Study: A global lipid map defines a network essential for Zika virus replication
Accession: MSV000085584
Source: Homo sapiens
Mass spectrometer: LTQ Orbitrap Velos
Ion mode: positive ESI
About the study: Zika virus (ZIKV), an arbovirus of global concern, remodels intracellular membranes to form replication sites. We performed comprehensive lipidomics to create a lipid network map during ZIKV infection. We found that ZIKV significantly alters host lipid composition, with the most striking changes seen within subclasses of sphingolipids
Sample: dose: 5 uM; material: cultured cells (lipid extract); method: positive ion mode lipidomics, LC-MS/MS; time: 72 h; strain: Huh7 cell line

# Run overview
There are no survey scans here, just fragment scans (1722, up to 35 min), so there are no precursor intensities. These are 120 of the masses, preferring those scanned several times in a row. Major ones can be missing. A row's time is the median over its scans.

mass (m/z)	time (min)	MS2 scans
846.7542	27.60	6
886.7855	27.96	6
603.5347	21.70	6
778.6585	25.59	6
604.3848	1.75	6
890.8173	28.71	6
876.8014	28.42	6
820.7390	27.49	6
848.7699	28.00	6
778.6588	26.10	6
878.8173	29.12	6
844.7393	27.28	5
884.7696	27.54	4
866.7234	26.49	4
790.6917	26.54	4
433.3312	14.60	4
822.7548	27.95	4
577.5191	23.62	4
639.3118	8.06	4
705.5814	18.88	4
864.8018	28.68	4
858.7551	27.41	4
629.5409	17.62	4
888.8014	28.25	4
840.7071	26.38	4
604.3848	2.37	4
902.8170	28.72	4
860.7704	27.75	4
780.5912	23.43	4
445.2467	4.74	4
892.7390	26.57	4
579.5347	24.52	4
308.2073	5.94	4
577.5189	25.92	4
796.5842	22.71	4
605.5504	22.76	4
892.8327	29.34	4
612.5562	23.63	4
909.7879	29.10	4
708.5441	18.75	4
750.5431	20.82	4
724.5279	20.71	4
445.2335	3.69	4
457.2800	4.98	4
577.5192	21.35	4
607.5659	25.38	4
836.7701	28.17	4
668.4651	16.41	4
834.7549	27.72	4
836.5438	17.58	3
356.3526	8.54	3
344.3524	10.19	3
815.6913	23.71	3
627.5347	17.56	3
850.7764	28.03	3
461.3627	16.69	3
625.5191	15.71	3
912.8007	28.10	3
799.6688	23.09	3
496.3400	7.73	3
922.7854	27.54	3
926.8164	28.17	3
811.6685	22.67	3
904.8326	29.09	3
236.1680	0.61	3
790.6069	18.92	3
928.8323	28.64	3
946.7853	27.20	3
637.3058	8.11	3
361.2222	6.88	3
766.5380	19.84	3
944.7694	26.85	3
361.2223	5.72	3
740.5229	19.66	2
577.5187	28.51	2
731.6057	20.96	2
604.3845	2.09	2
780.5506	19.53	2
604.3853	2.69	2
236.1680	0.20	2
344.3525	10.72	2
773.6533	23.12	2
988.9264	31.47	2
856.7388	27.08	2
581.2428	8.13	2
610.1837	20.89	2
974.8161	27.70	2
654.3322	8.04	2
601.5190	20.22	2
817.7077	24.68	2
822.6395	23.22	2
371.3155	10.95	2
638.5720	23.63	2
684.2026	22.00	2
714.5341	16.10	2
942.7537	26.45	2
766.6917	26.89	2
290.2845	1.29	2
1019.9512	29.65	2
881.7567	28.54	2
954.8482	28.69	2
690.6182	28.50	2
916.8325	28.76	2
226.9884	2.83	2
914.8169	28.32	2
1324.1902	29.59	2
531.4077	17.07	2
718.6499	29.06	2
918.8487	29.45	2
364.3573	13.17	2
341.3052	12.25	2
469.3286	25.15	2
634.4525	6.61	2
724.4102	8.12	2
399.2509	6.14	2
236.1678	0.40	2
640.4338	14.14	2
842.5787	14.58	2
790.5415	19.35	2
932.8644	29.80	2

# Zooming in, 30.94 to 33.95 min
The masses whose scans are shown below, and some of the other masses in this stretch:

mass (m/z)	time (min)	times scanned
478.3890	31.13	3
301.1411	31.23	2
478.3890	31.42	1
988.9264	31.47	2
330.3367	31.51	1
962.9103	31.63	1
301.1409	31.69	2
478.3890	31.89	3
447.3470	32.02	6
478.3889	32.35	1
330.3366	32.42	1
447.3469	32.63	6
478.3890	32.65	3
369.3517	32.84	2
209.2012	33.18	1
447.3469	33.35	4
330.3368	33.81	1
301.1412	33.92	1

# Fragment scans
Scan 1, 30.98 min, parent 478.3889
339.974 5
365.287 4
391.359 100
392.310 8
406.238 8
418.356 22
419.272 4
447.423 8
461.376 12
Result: Best ion formula, uncertain: C29H52NO4+.
Fragment ions: 391.359 = C26H47O2+ (C3H5NO2 lost)

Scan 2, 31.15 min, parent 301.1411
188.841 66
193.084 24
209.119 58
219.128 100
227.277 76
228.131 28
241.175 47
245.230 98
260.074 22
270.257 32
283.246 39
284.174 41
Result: Best ion formula, uncertain: C16H22NaO4+. A better scan would help confirm this. Much of the strong signal is not assigned to this ion.

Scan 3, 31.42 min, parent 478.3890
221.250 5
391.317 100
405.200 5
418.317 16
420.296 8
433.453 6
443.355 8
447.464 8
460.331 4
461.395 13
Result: Best ion formula, uncertain: C29H52NO4+.

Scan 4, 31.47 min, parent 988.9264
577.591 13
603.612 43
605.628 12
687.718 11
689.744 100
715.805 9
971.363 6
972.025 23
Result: Ion formula C63H122NO6+; adduct and structure open. Class: Glycerolipids. A better scan would help confirm this.
Fragment ions: 577.591 = C39H77O2+; 715.805 = C51H103+

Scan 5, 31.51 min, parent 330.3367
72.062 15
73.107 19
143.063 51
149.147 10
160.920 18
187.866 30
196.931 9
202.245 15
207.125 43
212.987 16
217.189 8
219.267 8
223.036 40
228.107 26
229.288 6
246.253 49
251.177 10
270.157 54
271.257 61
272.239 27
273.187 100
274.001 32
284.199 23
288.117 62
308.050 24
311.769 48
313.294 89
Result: Best ion formula, uncertain: C20H44NO2+. Much of the strong signal is not assigned to this ion.

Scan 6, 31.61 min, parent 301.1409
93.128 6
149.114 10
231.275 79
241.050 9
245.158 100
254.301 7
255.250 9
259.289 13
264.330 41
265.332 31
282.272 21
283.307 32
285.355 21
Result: Best ion formula, uncertain: C16H22NaO4+. A better scan would help confirm this. Much of the strong signal is not assigned to this ion.

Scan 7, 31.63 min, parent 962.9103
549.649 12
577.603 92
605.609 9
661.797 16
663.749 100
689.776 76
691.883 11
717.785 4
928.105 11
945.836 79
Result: Best ion formula, uncertain: C61H120NO6+.

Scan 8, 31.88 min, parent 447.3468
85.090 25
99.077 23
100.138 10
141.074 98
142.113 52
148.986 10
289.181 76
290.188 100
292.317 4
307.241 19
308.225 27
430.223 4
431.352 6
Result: Best ion formula, uncertain: C28H47O4+. Much of the strong signal is not assigned to this ion.

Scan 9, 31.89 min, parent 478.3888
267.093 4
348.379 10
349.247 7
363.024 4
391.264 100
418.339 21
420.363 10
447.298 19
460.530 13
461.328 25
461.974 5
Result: Best ion formula, uncertain: C29H52NO4+. A better scan would help confirm this. Much of the strong signal is not assigned to this ion.

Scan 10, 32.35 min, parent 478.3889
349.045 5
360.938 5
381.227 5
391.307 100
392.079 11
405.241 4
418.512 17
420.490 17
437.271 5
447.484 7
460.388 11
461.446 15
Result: Best ion formula, uncertain: C29H52NO4+.

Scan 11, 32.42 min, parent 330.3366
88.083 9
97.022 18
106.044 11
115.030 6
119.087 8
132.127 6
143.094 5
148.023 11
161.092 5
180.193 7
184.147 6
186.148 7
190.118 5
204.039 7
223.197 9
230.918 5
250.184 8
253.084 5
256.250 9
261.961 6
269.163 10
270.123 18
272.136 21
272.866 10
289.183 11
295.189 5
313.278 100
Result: Best ion formula, uncertain: C20H44NO2+. Much of the strong signal is not assigned to this ion.

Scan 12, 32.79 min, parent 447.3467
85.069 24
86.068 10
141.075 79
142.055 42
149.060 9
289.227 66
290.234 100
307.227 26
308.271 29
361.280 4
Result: Best ion formula, uncertain: C28H47O4+. Much of the strong signal is not assigned to this ion.

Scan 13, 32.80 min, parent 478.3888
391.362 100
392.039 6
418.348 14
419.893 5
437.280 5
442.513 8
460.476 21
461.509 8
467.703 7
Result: Best ion formula, uncertain: C29H52NO4+. A better scan would help confirm this.

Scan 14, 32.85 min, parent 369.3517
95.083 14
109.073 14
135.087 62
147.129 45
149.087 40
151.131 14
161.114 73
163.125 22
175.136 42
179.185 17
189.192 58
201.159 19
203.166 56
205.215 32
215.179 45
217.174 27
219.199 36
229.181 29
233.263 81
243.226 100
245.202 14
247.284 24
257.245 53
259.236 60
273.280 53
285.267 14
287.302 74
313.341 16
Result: Ion formula C27H45+; adduct and structure open. A better scan would help confirm this. Much of the strong signal is not assigned to this ion.

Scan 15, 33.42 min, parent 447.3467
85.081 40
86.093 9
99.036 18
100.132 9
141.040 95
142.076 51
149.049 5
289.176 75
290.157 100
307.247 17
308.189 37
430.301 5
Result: Best ion formula, uncertain: C28H47O4+. Much of the strong signal is not assigned to this ion.

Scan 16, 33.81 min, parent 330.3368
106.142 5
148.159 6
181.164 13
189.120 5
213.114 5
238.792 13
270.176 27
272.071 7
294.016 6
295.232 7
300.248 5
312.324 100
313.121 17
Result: Best ion formula, uncertain: C20H44NO2+.

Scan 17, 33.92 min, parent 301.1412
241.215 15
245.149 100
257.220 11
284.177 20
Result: Best ion formula, uncertain: C16H22NaO4+. A better scan would help confirm this. Much of the strong signal is not assigned to this ion.

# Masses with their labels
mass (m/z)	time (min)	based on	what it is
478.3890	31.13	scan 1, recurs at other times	tentatively C29H52NO4+ (perhaps background, or a peak's tail)
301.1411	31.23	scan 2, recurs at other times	tentatively C16H22NaO4+ (the spectrum may be mixed) (perhaps background, or a peak's tail)
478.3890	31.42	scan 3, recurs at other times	tentatively C29H52NO4+ (perhaps background, or a peak's tail)
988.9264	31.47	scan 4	probably C63H122NO6+
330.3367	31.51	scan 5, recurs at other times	tentatively C20H44NO2+ (the spectrum may be mixed) (perhaps background, or a peak's tail)
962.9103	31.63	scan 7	tentatively C61H120NO6+
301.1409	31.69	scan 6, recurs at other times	tentatively C16H22NaO4+ (the spectrum may be mixed) (perhaps background, or a peak's tail)
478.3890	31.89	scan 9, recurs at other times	tentatively C29H52NO4+ (the spectrum may be mixed) (perhaps background, or a peak's tail)
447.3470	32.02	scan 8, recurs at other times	tentatively C28H47O4+ (the spectrum may be mixed) (perhaps background, or a peak's tail)
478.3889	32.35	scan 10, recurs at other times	tentatively C29H52NO4+ (perhaps background, or a peak's tail)
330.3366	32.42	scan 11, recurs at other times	tentatively C20H44NO2+ (the spectrum may be mixed) (perhaps background, or a peak's tail)
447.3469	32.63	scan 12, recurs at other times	tentatively C28H47O4+ (the spectrum may be mixed) (perhaps background, or a peak's tail)
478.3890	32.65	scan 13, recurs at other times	tentatively C29H52NO4+ (perhaps background, or a peak's tail)
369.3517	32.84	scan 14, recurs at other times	probably C27H45+ (the spectrum may be mixed) (perhaps background, or a peak's tail)
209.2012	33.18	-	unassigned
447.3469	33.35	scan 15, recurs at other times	tentatively C28H47O4+ (the spectrum may be mixed) (perhaps background, or a peak's tail)
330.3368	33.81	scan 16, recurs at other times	tentatively C20H44NO2+ (perhaps background, or a peak's tail)
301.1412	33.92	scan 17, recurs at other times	tentatively C16H22NaO4+ (the spectrum may be mixed) (perhaps background, or a peak's tail)